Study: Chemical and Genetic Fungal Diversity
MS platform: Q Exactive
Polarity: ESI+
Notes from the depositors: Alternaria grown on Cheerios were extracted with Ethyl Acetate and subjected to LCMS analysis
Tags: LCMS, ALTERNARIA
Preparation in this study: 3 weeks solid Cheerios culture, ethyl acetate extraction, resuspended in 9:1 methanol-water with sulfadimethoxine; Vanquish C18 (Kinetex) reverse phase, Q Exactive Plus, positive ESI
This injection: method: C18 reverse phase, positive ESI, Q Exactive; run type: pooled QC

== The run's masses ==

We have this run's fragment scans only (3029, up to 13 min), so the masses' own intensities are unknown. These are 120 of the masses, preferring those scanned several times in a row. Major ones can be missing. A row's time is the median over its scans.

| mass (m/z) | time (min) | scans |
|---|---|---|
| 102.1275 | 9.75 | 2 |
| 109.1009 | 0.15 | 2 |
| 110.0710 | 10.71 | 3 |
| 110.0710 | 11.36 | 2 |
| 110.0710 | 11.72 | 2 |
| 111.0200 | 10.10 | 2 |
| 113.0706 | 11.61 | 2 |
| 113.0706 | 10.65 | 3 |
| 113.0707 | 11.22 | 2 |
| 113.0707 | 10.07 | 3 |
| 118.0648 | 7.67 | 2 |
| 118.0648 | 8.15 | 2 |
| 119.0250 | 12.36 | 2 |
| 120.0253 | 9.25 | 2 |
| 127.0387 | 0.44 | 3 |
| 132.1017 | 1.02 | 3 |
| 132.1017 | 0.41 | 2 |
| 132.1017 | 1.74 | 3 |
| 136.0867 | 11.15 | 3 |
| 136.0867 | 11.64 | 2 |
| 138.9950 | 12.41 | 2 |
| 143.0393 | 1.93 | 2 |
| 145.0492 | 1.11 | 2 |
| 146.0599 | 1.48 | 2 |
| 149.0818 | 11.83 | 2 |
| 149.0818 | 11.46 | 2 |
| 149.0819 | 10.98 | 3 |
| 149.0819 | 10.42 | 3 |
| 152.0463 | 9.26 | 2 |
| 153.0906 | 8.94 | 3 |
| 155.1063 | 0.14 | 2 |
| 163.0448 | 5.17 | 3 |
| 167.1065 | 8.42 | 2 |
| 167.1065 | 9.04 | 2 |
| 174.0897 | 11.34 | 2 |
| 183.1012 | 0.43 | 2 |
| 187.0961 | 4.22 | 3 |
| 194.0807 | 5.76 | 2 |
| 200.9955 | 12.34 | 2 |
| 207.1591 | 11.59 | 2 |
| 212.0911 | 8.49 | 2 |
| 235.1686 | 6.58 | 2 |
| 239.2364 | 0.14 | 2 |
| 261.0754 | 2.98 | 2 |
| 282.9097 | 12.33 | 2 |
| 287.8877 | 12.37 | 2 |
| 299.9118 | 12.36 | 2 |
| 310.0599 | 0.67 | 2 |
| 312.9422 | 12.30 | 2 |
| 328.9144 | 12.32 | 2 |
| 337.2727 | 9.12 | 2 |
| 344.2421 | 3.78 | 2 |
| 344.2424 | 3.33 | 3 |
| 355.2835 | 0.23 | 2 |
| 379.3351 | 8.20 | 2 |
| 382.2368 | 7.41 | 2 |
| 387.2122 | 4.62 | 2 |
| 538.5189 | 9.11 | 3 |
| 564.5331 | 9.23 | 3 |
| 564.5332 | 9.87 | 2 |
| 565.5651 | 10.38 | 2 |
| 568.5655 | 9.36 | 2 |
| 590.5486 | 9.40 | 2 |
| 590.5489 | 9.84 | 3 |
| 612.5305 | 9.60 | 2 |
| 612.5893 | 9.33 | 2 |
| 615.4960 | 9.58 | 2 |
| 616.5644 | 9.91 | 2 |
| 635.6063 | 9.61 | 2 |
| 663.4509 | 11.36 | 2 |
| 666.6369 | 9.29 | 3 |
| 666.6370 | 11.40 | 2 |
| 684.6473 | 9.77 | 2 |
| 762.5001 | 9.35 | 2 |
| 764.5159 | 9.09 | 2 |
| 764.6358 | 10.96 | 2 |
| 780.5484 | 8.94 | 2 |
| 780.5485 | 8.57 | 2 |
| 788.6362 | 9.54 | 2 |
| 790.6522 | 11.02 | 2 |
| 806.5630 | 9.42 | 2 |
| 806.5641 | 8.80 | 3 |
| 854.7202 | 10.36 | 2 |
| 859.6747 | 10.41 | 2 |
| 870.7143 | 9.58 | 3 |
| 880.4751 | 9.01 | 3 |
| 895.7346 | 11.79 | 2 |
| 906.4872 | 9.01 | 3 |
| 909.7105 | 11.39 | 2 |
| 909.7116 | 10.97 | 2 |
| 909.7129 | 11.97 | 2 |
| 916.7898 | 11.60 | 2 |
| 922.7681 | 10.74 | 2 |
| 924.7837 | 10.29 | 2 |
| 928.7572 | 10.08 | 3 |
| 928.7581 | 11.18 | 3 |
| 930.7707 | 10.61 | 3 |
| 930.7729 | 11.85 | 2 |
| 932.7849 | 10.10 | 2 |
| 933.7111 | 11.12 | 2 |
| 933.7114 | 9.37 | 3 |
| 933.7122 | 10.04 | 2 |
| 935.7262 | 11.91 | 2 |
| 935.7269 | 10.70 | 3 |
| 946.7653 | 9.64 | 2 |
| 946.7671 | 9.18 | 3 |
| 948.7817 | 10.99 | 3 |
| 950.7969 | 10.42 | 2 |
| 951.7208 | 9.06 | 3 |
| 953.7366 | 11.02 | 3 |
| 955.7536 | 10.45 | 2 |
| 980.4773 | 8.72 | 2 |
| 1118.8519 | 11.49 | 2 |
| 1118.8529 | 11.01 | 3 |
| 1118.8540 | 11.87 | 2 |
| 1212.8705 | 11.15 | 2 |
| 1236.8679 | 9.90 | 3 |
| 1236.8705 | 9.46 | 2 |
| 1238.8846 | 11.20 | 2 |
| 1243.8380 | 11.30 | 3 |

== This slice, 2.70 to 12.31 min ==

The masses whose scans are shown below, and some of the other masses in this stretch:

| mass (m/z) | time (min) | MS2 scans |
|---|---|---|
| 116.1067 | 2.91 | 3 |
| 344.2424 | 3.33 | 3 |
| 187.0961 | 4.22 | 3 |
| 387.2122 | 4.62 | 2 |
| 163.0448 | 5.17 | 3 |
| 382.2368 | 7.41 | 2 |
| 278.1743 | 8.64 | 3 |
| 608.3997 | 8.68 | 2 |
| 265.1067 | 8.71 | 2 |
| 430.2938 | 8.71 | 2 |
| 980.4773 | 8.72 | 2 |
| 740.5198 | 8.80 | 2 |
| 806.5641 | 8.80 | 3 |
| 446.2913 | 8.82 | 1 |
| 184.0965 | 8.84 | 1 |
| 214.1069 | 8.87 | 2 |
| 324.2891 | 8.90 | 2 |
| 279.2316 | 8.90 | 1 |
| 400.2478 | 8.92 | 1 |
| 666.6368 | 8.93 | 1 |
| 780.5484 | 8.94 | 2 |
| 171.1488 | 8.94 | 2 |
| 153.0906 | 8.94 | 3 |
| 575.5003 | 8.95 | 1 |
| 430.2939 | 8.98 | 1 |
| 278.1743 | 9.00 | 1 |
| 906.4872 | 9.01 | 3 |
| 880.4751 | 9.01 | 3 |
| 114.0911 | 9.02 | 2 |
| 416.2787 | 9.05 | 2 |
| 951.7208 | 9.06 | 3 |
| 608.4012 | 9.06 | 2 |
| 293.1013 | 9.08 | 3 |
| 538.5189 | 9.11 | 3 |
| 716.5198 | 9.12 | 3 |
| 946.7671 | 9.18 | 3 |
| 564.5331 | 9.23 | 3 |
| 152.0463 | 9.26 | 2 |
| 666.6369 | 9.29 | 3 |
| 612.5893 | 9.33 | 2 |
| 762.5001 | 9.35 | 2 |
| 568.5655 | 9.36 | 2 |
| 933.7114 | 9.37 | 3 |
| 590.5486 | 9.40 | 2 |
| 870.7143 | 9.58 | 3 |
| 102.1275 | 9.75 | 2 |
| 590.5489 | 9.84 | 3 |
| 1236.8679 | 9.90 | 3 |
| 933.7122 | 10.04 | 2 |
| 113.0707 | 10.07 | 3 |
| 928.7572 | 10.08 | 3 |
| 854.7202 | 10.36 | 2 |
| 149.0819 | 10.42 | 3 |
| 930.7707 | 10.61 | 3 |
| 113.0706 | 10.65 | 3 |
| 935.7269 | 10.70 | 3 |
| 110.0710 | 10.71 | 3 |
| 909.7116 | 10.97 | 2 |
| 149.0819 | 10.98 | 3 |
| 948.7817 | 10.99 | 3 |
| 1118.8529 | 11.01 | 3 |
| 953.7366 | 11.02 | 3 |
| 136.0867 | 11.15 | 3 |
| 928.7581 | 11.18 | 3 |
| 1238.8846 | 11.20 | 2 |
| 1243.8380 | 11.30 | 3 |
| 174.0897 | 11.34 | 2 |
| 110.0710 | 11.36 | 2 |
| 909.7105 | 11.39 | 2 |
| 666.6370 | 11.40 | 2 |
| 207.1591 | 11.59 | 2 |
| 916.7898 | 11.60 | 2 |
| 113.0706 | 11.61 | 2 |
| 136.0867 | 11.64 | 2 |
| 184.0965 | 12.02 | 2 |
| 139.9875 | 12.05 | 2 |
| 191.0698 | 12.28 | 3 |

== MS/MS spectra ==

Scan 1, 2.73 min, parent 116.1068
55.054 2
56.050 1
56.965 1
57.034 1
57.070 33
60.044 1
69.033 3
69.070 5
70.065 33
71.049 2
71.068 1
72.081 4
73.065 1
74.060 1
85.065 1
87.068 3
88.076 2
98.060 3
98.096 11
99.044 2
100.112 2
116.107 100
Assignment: Ion formula C6H14NO+; adduct and structure open. (p = 1.00).
Peak formulas, by exact mass:
  55.054: C4H7+ (loss of C2H7NO)
  57.070: C4H9+ (loss of C2H5NO)
  69.070: C5H9+ (loss of CH5NO)
  70.065: C4H8N+ (loss of C2H6O)
  71.049: C4H7O+ (loss of C2H7N)
  72.081: C4H10N+ (loss of C2H4O)
  88.076: C4H10NO+ (loss of C2H4)
  98.096: C6H12N+ (loss of H2O)
  116.107: precursor

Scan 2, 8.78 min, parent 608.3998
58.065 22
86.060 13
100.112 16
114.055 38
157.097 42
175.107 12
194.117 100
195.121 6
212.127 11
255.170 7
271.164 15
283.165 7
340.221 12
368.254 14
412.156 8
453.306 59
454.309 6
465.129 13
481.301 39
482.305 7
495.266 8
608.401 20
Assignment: Ion C31H54N5O7+, likely [M+H]+ of C31H53N5O7; structure open. (p = 0.99). Likely class: Peptidomimetics.
Chance of each structure for C31H53N5O7 [M+H]+:
  CCC(C)C1NC(=O)C2CCCN2C(=O)C(C(C)CC)OC(=O)CCNC(=O)C(C)N(C)C(=O)C(C(C)CC)N(C)C1=O 0.07
  CCC(C)C1N=C(O)C2CCCN2C(=O)C(CC(C)C)OC(=O)CCN=C(O)C(C)N(C)C(=O)C(C(C)CC)N(C)C1=O 0.06
  none of these 0.87
Peak formulas, by exact mass:
  58.065: C3H8N+
  86.060: C4H8NO+
  100.112: C6H14N+
  114.055: C5H8NO2+
  157.097: C7H13N2O2+
  175.107: C7H15N2O3+
  194.117: C11H16NO2+
  212.127: C11H18NO3+
  255.170: C13H23N2O3+
  271.164: C13H23N2O4+
  283.165: C14H23N2O4+
  368.254: C19H34N3O4+
  453.306: C23H41N4O5+
  481.301: C24H41N4O6+
  608.401: precursor

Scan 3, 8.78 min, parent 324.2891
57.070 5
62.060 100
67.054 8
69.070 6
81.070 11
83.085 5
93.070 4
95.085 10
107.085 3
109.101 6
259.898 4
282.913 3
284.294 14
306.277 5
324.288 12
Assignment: [M+H]+ of NAE 18:2, C20H37NO2. (p = 0.97).
Peak formulas, by exact mass:
  57.070: C4H9+
  62.060: C2H8NO+
  67.054: C5H7+
  69.070: C5H9+
  81.070: C6H9+
  83.085: C6H11+
  95.085: C7H11+
  109.101: C8H13+
  306.277: C20H36NO+ (loss of H2O)
  324.288: precursor

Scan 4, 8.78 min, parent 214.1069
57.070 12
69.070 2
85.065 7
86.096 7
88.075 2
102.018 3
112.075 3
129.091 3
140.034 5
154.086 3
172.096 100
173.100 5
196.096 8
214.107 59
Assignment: Ion formula C10H16NO4+; adduct and structure open. May be an in-source fragment. (p = 1.00).
Peak formulas, by exact mass:
  57.070: C4H9+
  85.065: C5H9O+
  86.096: C5H12N+
  140.034: C6H6NO3+ (loss of C4H10O)
  172.096: C8H14NO3+ (loss of C2H2O)
  196.096: C10H14NO3+ (loss of H2O)
  214.107: precursor

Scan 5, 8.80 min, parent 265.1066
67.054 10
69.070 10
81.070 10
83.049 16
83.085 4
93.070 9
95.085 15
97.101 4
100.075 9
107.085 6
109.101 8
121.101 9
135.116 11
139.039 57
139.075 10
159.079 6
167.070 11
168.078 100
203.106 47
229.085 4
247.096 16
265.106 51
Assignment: Ion formula C14H17O5+; adduct and structure open. (p = 1.00).
Peak formulas, by exact mass:
  67.054: C5H7+
  69.070: C5H9+
  81.070: C6H9+
  83.049: C5H7O+
  83.085: C6H11+
  93.070: C7H9+
  95.085: C7H11+
  97.101: C7H13+
  107.085: C8H11+
  109.101: C8H13+
  121.101: C9H13+
  135.116: C10H15+
  139.039: C7H7O3+
  139.075: C8H11O2+
  159.079: C11H11O+
  167.070: C9H11O3+ (loss of C5H6O2)
  168.078: C9H12O3+•
  203.106: C13H15O2+ (loss of CH2O3)
  247.096: C14H15O4+ (loss of H2O)
  265.106: precursor

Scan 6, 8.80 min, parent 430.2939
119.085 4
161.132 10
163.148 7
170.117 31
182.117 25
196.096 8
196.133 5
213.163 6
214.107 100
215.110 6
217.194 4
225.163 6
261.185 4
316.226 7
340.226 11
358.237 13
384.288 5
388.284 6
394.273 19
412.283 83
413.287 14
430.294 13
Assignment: Level 2: C26H39NO4 | [M+H]+ | CCC(C)c1c(O)c(C(=O)C2C3C(C)CC(C)CC3C=CC2C2(C)OC2C)c(O)n1C.
Peak formulas, by exact mass:
  119.085: C9H11+
  161.132: C12H17+
  163.148: C12H19+
  170.117: C9H16NO2+ (piece *c1c(O)c(C(C)CC)n(C)c1O)
  182.117: C10H16NO2+
  196.096: C10H14NO3+ (piece *C(=O)c1c(O)c(C(C)CC)n(C)c1O)
  196.133: C11H18NO2+
  213.163: C16H21+
  214.107: C10H16NO4+
  217.194: C16H25+
  225.163: C17H21+
  261.185: C17H25O2+ (piece *C(=O)C1C2C(C)CC(C)CC2C=CC1C1(C)OC1C)
  316.226: C20H30NO2+
  340.226: C22H30NO2+ (loss of C4H10O2)
  358.237: C22H32NO3+ (piece *C1C=CC2CC(C)CC(C)C2C1C(=O)c1c(O)c(C(C)CC)n(C)c1O)
  384.288: C25H38NO2+ (loss of CH2O2)
  388.284: C24H38NO3+ (loss of C2H2O)
  394.273: C26H36NO2+ (loss of 2 H2O)
  412.283: C26H38NO3+ (loss of H2O)
  430.294: precursor

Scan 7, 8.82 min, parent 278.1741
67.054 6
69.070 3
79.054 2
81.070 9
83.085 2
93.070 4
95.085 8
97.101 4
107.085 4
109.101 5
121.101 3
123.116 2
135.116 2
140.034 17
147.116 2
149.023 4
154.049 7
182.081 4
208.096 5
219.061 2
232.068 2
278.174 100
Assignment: Ion C16H24NO3+, likely [M+H]+ of C16H23NO3; structure open. (p = 0.99).
Chance of each structure for C16H23NO3 [M+H]+:
  Cordypyridone B, C=CC1(C)CC(C)CC(C)C1c1c(O)ccn(O)c1=O 0.18
  CC1CC(C)C2c3c(ccn(O)c3=O)OC(C)C2(C)C1 0.08
  Asperpyridone A, COn1ccc2c(c1=O)C1C(C)CC(C)CC1C(C)O2 0.04
  Hypocrellutin A, CC1CC(C)C2c3c(ccn(O)c3=O)OC(C)(C1)C2C 0.04
  Methyl pyridoxatin, C=CC1CC(C)CC(C)C1c1c(O)ccn(OC)c1=O 0.03
  none of these 0.63
Peak formulas, by exact mass:
  67.054: C5H7+
  69.070: C5H9+
  79.054: C6H7+
  81.070: C6H9+
  83.085: C6H11+
  93.070: C7H9+
  95.085: C7H11+
  97.101: C7H13+
  107.085: C8H11+
  109.101: C8H13+
  121.101: C9H13+
  123.116: C9H15+
  135.116: C10H15+
  140.034: C6H6NO3+
  147.116: C11H15+
  149.023: C8H5O3+
  154.049: C7H8NO3+
  182.081: C9H12NO3+ (loss of C7H12)
  208.096: C11H14NO3+ (loss of C5H10)
  278.174: precursor

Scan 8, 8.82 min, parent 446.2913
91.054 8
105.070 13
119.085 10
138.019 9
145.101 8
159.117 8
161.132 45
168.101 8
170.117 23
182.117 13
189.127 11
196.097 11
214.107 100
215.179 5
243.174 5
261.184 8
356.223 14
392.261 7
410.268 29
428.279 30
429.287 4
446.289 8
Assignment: Ion C26H40NO5+, likely [M+H]+ of C26H39NO5; structure open. (p = 0.96).
Peak formulas, by exact mass:
  91.054: C7H7+
  105.070: C8H9+
  119.085: C9H11+
  138.019: C6H4NO3+
  145.101: C11H13+
  159.117: C12H15+
  161.132: C12H17+
  168.101: C9H14NO2+
  170.117: C9H16NO2+
  182.117: C10H16NO2+
  189.127: C13H17O+
  196.097: C10H14NO3+
  214.107: C10H16NO4+
  215.179: C16H23+
  243.174: C17H23O+
  261.184: C17H25O2+
  410.268: C26H36NO3+ (loss of 2 H2O)
  428.279: C26H38NO4+ (loss of H2O)
  446.289: precursor

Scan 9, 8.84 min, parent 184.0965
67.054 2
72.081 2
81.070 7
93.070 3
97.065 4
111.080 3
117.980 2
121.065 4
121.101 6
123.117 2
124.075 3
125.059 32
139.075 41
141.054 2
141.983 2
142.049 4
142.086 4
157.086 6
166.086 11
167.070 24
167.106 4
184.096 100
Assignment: Ion formula C9H14NO3+; adduct and structure open. (p = 1.00).
Peak formulas, by exact mass:
  67.054: C5H7+
  72.081: C4H10N+
  81.070: C6H9+
  93.070: C7H9+ (loss of C2H5NO3)
  97.065: C6H9O+ (loss of C3H5NO2)
  111.080: C7H11O+ (loss of C2H3NO2)
  121.065: C8H9O+ (loss of CH5NO2)
  124.075: C7H10NO+ (loss of C2H4O2)
  125.059: C7H9O2+ (loss of C2H5NO)
  139.075: C8H11O2+ (loss of CH3NO)
  141.054: C7H9O3+ (loss of C2H5N)
  142.049: C6H8NO3+ (loss of C3H6)
  142.086: C7H12NO2+ (loss of C2H2O)
  157.086: C8H13O3+ (loss of HCN)
  166.086: C9H12NO2+ (loss of H2O)
  167.070: C9H11O3+ (loss of NH3)
  184.096: precursor

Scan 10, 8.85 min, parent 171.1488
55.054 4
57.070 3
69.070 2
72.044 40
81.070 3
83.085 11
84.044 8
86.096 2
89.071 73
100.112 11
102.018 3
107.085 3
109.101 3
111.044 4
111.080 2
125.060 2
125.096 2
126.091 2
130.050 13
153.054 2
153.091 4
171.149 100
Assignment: Ion C9H19N2O+, likely [M+H]+ of C9H18N2O; structure open. (p = 0.94).
Chance of each structure for C9H18N2O [M+H]+:
  3-Cyclohexyl-1,1-dimethylurea, CN(C)C(=O)NC1CCCCC1 0.14
  none of these 0.86
Peak formulas, by exact mass:
  55.054: C4H7+
  57.070: C4H9+
  72.044: C3H6NO+ (loss of C6H13N)
  81.070: C6H9+ (loss of C3H10N2O)
  83.085: C6H11+ (loss of C3H8N2O)
  84.044: C4H6NO+ (loss of C5H13N)
  89.071: C3H9N2O+ (loss of C6H10)
  100.112: C6H14N+ (loss of C3H5NO)
  171.149: precursor

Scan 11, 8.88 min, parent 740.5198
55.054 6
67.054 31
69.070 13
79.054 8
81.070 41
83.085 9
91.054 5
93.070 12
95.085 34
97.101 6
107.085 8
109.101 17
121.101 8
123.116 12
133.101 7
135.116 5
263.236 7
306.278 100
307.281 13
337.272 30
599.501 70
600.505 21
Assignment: phosphatidylethanolamine; PE 36:4; C41H74NO8P; [M+H]+.
Peak formulas, by exact mass:
  55.054: C4H7+
  67.054: C5H7+
  69.070: C5H9+
  79.054: C6H7+
  81.070: C6H9+
  83.085: C6H11+
  91.054: C7H7+
  93.070: C7H9+
  95.085: C7H11+
  97.101: C7H13+
  107.085: C8H11+
  109.101: C8H13+
  121.101: C9H13+
  123.116: C9H15+
  133.101: C10H13+
  135.116: C10H15+
  263.236: C18H31O+
  306.278: C20H36NO+
  337.272: C21H37O3+
  599.501: C39H67O4+

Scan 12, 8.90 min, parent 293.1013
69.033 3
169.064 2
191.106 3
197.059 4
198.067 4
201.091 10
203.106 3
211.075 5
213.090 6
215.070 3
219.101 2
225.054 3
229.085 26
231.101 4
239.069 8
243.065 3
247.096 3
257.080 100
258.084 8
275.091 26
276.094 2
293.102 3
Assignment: Level 2: Altenuene | C15H16O6 | [M+H]+ | COc1cc(O)c2c(c1)C1=CC(O)C(O)CC1(C)OC2=O.
Peak formulas, by exact mass:
  69.033: C4H5O+
  169.064: C12H9O+
  191.106: C12H15O2+
  197.059: C13H9O2+
  201.091: C13H13O2+ (loss of C2H4O4)
  203.106: C13H15O2+ (loss of C2H2O4)
  211.075: C14H11O2+
  213.090: C14H13O2+ (loss of CH4O4)
  215.070: C13H11O3+ (loss of C2H6O3)
  225.054: C14H9O3+
  229.085: C14H13O3+ (loss of CH2O2 + H2O)
  231.101: C14H15O3+ (loss of CH2O3)
  239.069: C15H11O3+ (loss of 3 H2O)
  257.080: C15H13O4+ (loss of 2 H2O)
  275.091: C15H15O5+ (loss of H2O)
  293.102: precursor

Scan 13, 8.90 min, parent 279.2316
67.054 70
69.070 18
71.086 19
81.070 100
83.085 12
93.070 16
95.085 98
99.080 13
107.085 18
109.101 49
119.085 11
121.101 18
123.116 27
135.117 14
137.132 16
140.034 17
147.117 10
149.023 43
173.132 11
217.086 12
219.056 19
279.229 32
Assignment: Ion formula C18H31O2+; adduct and structure open. (p = 1.00).
Peak formulas, by exact mass:
  67.054: C5H7+
  69.070: C5H9+
  71.086: C5H11+
  81.070: C6H9+
  83.085: C6H11+
  93.070: C7H9+
  95.085: C7H11+
  99.080: C6H11O+
  107.085: C8H11+
  109.101: C8H13+
  119.085: C9H11+
  121.101: C9H13+
  123.116: C9H15+
  135.117: C10H15+
  137.132: C10H17+
  147.117: C11H15+
  279.229: precursor

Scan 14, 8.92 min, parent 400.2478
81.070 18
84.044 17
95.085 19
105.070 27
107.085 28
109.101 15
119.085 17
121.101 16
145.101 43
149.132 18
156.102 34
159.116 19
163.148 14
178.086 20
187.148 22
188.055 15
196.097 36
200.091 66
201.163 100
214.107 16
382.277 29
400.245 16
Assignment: Ion C24H34NO4+, likely [M+H]+ of C24H33NO4; structure open. (p = 0.98).
Chance of each structure for C24H33NO4 [M+H]+:
  CC=CC=CC1C=CC2CC(C)CCC2C1(C)C(=O)C1C(=O)NC(C(C)O)C1=O 0.17
  CC=CC=CC1C=CC2CC(C)CCC2C1(C)C(=O)C1=C(O)C(CO)N(C)C1=O (in silico) 0.07
  none of these 0.76
Peak formulas, by exact mass:
  81.070: C6H9+
  84.044: C4H6NO+
  95.085: C7H11+
  105.070: C8H9+
  107.085: C8H11+
  109.101: C8H13+
  119.085: C9H11+
  121.101: C9H13+
  145.101: C11H13+
  149.132: C11H17+
  156.102: C8H14NO2+
  159.116: C12H15+
  163.148: C12H19+
  178.086: C10H12NO2+
  187.148: C14H19+
  196.097: C10H14NO3+
  200.091: C9H14NO4+
  201.163: C15H21+
  214.107: C10H16NO4+
  400.245: precursor

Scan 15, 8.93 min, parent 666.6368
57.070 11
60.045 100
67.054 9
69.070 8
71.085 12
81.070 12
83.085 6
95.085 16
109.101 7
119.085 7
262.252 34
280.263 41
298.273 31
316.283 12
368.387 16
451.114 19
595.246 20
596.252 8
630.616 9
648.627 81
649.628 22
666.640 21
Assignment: Ion C42H84NO4+, likely [M+H]+ of C42H83NO4; structure open. (p = 0.97).
Peak formulas, by exact mass:
  57.070: C4H9+
  60.045: C2H6NO+
  67.054: C5H7+
  69.070: C5H9+
  71.085: C5H11+
  81.070: C6H9+
  83.085: C6H11+
  95.085: C7H11+
  109.101: C8H13+
  119.085: C9H11+
  262.252: C18H32N+
  280.263: C18H34NO+
  298.273: C18H36NO2+
  316.283: C18H38NO3+
  368.387: C24H50NO+
  630.616: C42H80NO2+ (loss of 2 H2O)
  648.627: C42H82NO3+ (loss of H2O)
  666.640: precursor

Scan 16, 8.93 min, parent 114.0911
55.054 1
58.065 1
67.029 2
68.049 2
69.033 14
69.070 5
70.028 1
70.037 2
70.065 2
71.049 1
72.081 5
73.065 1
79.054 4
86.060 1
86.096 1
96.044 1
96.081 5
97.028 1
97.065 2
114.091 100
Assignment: Ion formula C6H12NO+; adduct and structure open. (p = 1.00).
Peak formulas, by exact mass:
  55.054: C4H7+ (loss of C2H5NO)
  58.065: C3H8N+ (loss of C3H4O)
  68.049: C4H6N+ (loss of C2H6O)
  69.033: C4H5O+ (loss of C2H7N)
  69.070: C5H9+ (loss of CH3NO)
  70.028: C3H4NO+ (loss of C3H8)
  70.065: C4H8N+ (loss of C2H4O)
  71.049: C4H7O+ (loss of C2H5N)
  72.081: C4H10N+ (loss of C2H2O)
  73.065: C4H9O+ (loss of C2H3N)
  79.054: C6H7+ (loss of H2O + NH3)
  86.060: C4H8NO+ (loss of C2H4)
  86.096: C5H12N+ (loss of CO)
  96.081: C6H10N+ (loss of H2O)
  97.065: C6H9O+ (loss of NH3)
  114.091: precursor

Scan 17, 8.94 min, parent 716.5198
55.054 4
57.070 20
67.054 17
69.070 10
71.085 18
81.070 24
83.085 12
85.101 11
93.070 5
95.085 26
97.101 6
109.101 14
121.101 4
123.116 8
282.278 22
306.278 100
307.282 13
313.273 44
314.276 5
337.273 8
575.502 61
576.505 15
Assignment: Lipid: PE 34:2 (C39H74NO8P, [M+H]+).
Peak formulas, by exact mass:
  55.054: C4H7+
  57.070: C4H9+
  67.054: C5H7+
  69.070: C5H9+
  71.085: C5H11+
  81.070: C6H9+
  83.085: C6H11+
  85.101: C6H13+
  93.070: C7H9+
  95.085: C7H11+
  97.101: C7H13+
  109.101: C8H13+
  123.116: C9H15+
  282.278: C18H36NO+
  306.278: C20H36NO+
  313.273: C19H37O3+
  337.273: C21H37O3+
  575.502: C37H67O4+

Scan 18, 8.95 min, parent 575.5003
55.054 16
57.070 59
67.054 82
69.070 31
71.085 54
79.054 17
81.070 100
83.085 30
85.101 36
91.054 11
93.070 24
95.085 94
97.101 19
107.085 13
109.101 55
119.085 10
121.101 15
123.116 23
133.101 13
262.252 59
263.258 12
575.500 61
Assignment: The ion is best explained as C37H67O4+.
Peak formulas, by exact mass:
  55.054: C4H7+
  57.070: C4H9+
  67.054: C5H7+
  69.070: C5H9+
  71.085: C5H11+
  79.054: C6H7+
  81.070: C6H9+
  83.085: C6H11+
  85.101: C6H13+
  91.054: C7H7+
  93.070: C7H9+
  95.085: C7H11+
  97.101: C7H13+
  107.085: C8H11+
  109.101: C8H13+
  119.085: C9H11+
  121.101: C9H13+
  123.116: C9H15+
  133.101: C10H13+
  575.500: precursor

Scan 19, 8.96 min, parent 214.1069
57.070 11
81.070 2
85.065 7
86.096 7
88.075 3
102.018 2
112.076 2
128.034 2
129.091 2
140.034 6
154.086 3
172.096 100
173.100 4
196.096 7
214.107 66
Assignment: Ion formula C10H16NO4+; adduct and structure open. May be an in-source fragment. (p = 1.00).
Peak formulas, by exact mass:
  57.070: C4H9+
  85.065: C5H9O+
  86.096: C5H12N+
  140.034: C6H6NO3+ (loss of C4H10O)
  172.096: C8H14NO3+ (loss of C2H2O)
  196.096: C10H14NO3+ (loss of H2O)
  214.107: precursor

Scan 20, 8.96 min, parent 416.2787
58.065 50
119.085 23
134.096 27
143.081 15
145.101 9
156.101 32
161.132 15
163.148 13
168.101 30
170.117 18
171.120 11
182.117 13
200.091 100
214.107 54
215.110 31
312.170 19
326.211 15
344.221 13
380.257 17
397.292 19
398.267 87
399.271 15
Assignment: Ion C25H38NO4+, likely [M+H]+ of C25H37NO4; structure open. (p = 0.97).
Chance of each structure for C25H37NO4 [M+H]+:
  CC1CC(C)C2C(C=CC(C3(C)OC3C)C2C(=O)C2=C(O)C(C(C)C)N(C)C2=O)C1 0.27
  none of these 0.73
Peak formulas, by exact mass:
  58.065: C3H8N+
  119.085: C9H11+
  134.096: C9H12N+
  145.101: C11H13+
  156.101: C8H14NO2+
  161.132: C12H17+
  163.148: C12H19+
  168.101: C9H14NO2+
  170.117: C9H16NO2+
  182.117: C10H16NO2+
  200.091: C9H14NO4+
  214.107: C10H16NO4+
  326.211: C21H28NO2+ (loss of C4H10O2)
  344.221: C21H30NO3+ (loss of C4H8O)
  380.257: C25H34NO2+ (loss of 2 H2O)
  398.267: C25H36NO3+ (loss of H2O)

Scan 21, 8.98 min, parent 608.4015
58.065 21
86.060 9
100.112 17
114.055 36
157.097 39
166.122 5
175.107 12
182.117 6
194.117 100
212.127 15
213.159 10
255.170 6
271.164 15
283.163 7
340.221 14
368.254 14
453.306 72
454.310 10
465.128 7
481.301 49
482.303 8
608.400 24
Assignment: Ion C31H54N5O7+, likely [M+H]+ of C31H53N5O7; structure open. (p = 1.00).
Chance of each structure for C31H53N5O7 [M+H]+:
  CCC(C)C1NC(=O)C2CCCN2C(=O)C(C(C)CC)OC(=O)CCNC(=O)C(C)N(C)C(=O)C(C(C)CC)N(C)C1=O 0.07
  CCC(C)C1N=C(O)C2CCCN2C(=O)C(CC(C)C)OC(=O)CCN=C(O)C(C)N(C)C(=O)C(C(C)CC)N(C)C1=O 0.06
  none of these 0.87
Peak formulas, by exact mass:
  58.065: C3H8N+
  86.060: C4H8NO+
  100.112: C6H14N+
  114.055: C5H8NO2+
  157.097: C7H13N2O2+
  166.122: C10H16NO+
  175.107: C7H15N2O3+
  182.117: C10H16NO2+
  194.117: C11H16NO2+
  212.127: C11H18NO3+
  213.159: C11H21N2O2+
  255.170: C13H23N2O3+
  271.164: C13H23N2O4+
  340.221: C17H30N3O4+
  368.254: C19H34N3O4+
  453.306: C23H41N4O5+
  481.301: C24H41N4O6+
  608.400: precursor

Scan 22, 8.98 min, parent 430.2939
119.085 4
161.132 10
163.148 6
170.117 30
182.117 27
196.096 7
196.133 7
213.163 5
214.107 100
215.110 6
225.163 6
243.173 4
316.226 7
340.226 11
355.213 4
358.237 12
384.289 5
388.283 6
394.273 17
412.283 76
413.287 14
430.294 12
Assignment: C26H39NO4, [M+H]+, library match (level 2). SMILES CCC(C)c1c(O)c(C(=O)C2C3C(C)CC(C)CC3C=CC2C2(C)OC2C)c(O)n1C.
Peak formulas, by exact mass:
  119.085: C9H11+
  161.132: C12H17+
  163.148: C12H19+
  170.117: C9H16NO2+ (piece *c1c(O)c(C(C)CC)n(C)c1O)
  182.117: C10H16NO2+
  196.096: C10H14NO3+ (piece *C(=O)c1c(O)c(C(C)CC)n(C)c1O)
  196.133: C11H18NO2+
  213.163: C16H21+
  214.107: C10H16NO4+
  225.163: C17H21+
  243.173: C17H23O+
  316.226: C20H30NO2+
  340.226: C22H30NO2+ (loss of C4H10O2)
  358.237: C22H32NO3+ (piece *C1C=CC2CC(C)CC(C)C2C1C(=O)c1c(O)c(C(C)CC)n(C)c1O)
  384.289: C25H38NO2+ (loss of CH2O2)
  388.283: C24H38NO3+ (loss of C2H2O)
  394.273: C26H36NO2+ (loss of 2 H2O)
  412.283: C26H38NO3+ (loss of H2O)
  430.294: precursor

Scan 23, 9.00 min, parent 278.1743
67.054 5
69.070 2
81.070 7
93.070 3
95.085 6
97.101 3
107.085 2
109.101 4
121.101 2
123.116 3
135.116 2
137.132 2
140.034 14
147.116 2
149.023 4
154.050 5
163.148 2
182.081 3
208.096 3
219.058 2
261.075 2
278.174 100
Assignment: Ion C16H24NO3+, likely [M+H]+ of C16H23NO3; structure open. (p = 0.99).
Chance of each structure for C16H23NO3 [M+H]+:
  Cordypyridone B, C=CC1(C)CC(C)CC(C)C1c1c(O)ccn(O)c1=O 0.18
  CC1CC(C)C2c3c(ccn(O)c3=O)OC(C)C2(C)C1 0.08
  Asperpyridone A, COn1ccc2c(c1=O)C1C(C)CC(C)CC1C(C)O2 0.04
  Hypocrellutin A, CC1CC(C)C2c3c(ccn(O)c3=O)OC(C)(C1)C2C 0.04
  Methyl pyridoxatin, C=CC1CC(C)CC(C)C1c1c(O)ccn(OC)c1=O 0.03
  none of these 0.63
Peak formulas, by exact mass:
  67.054: C5H7+
  69.070: C5H9+
  81.070: C6H9+
  93.070: C7H9+
  95.085: C7H11+
  97.101: C7H13+
  107.085: C8H11+
  109.101: C8H13+
  121.101: C9H13+
  123.116: C9H15+
  135.116: C10H15+
  137.132: C10H17+
  140.034: C6H6NO3+
  147.116: C11H15+
  149.023: C8H5O3+
  154.050: C7H8NO3+
  163.148: C12H19+
  182.081: C9H12NO3+ (loss of C7H12)
  208.096: C11H14NO3+ (loss of C5H10)
  278.174: precursor

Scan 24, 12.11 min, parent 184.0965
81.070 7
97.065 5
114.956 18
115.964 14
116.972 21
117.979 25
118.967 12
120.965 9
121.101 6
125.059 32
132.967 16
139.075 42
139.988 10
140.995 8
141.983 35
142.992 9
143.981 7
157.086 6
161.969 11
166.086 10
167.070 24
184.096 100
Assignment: Ion formula C9H14NO3+; adduct and structure open.

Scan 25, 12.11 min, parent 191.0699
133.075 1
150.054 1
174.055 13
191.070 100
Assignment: Ion formula C11H11O3+; adduct and structure open. May be an in-source fragment.

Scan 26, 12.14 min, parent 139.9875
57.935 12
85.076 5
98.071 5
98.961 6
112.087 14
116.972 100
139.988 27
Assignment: Likely inorganic or metal-containing ion. A better scan would help confirm this. (p = 0.78)

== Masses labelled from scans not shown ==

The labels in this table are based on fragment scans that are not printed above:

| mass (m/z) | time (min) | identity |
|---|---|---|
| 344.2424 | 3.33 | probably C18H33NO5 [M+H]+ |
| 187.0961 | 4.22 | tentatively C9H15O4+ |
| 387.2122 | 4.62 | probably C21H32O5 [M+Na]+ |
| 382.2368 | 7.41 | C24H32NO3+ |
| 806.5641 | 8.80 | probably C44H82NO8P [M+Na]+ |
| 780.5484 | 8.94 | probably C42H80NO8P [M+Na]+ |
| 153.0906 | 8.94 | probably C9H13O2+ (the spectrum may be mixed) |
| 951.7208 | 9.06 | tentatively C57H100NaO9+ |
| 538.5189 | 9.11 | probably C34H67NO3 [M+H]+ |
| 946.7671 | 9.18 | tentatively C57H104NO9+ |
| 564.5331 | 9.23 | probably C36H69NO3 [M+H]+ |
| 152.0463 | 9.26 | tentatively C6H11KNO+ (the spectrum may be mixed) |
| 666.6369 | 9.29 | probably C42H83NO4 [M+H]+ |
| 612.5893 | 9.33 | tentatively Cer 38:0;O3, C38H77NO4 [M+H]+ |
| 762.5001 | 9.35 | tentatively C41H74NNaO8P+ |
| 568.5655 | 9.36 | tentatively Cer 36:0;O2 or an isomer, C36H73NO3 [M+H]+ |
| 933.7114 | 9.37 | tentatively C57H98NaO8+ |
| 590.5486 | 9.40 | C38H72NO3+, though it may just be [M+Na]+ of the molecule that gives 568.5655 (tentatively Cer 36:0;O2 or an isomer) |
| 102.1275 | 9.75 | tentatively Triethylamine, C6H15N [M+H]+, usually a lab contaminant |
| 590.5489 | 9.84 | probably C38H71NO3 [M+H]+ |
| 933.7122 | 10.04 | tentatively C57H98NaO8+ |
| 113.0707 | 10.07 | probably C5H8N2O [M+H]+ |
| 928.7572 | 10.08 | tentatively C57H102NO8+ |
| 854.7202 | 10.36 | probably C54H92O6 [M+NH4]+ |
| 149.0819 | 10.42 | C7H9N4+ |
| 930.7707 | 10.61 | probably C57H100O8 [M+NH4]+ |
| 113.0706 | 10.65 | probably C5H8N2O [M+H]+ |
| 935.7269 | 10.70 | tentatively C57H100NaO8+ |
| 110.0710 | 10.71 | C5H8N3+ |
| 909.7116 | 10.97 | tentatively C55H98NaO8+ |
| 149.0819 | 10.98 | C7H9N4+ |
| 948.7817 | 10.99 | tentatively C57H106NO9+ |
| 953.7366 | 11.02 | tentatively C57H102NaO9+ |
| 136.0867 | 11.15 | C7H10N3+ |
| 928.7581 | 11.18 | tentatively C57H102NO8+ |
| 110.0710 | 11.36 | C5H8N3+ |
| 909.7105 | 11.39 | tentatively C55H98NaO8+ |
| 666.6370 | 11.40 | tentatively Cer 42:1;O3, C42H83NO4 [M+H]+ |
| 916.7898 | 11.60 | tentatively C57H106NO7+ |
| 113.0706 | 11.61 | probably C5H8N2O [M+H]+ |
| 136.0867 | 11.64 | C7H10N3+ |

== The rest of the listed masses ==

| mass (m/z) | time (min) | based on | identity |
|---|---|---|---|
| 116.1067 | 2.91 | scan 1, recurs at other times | C6H14NO+ (perhaps background, or a peak's tail) |
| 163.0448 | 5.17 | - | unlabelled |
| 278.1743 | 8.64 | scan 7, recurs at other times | probably C16H23NO3 [M+H]+ (perhaps background, or a peak's tail) |
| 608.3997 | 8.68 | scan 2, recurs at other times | probably C31H53N5O7 [M+H]+ (perhaps background, or a peak's tail) |
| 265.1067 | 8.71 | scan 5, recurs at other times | C14H17O5+ (perhaps background, or a peak's tail) |
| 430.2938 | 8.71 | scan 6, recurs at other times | putatively CCC(C)c1c(O)c(C(=O)C2C3C(C)CC(C)CC3C=CC2C2(C)OC2C)c(O)n1C, C26H39NO4 [M+H]+ (perhaps background, or a peak's tail) |
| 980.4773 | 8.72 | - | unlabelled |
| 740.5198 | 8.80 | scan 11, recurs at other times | PE 36:4, C41H74NO8P [M+H]+ (perhaps background, or a peak's tail) |
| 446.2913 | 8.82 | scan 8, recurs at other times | probably C26H39NO5 [M+H]+ (perhaps background, or a peak's tail) |
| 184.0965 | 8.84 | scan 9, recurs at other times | C9H14NO3+ (perhaps background, or a peak's tail) |
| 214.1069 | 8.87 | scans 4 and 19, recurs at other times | C10H16NO4+ (perhaps background, or a peak's tail) |
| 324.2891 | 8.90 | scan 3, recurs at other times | NAE 18:2, C20H37NO2 [M+H]+ (perhaps background, or a peak's tail) |
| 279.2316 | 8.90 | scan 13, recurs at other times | C18H31O2+ (perhaps background, or a peak's tail) |
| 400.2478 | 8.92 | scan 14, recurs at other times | probably C24H33NO4 [M+H]+ (perhaps background, or a peak's tail) |
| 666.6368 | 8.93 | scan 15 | probably C42H83NO4 [M+H]+ |
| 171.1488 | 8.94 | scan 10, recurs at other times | probably C9H18N2O [M+H]+ (perhaps background, or a peak's tail) |
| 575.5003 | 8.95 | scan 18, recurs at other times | C37H67O4+ (perhaps background, or a peak's tail) |
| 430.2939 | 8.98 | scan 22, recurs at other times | putatively CCC(C)c1c(O)c(C(=O)C2C3C(C)CC(C)CC3C=CC2C2(C)OC2C)c(O)n1C, C26H39NO4 [M+H]+ (perhaps background, or a peak's tail) |
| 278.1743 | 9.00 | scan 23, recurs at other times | probably C16H23NO3 [M+H]+ (perhaps background, or a peak's tail) |
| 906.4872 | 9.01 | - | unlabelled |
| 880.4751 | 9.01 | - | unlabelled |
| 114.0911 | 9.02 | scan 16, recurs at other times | C6H12NO+ (perhaps background, or a peak's tail) |
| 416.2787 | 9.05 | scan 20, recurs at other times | probably C25H37NO4 [M+H]+ (perhaps background, or a peak's tail) |
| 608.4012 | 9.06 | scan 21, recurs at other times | probably C31H53N5O7 [M+H]+ (perhaps background, or a peak's tail) |
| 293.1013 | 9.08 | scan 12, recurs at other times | putatively Altenuene, C15H16O6 [M+H]+ (perhaps background, or a peak's tail) |
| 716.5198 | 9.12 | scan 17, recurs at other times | PE 34:2, C39H74NO8P [M+H]+ (perhaps background, or a peak's tail) |
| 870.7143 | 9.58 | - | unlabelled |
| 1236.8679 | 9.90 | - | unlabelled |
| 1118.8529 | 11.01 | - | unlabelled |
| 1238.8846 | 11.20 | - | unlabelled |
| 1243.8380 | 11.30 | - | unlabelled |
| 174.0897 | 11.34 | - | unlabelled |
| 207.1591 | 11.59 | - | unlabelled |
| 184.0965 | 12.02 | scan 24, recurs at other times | probably C9H14NO3+ (perhaps background, or a peak's tail) |
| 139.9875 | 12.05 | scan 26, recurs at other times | probably an inorganic or metal-containing ion (perhaps background, or a peak's tail) |
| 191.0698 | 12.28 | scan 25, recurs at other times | probably C11H11O3+ (perhaps background, or a peak's tail) |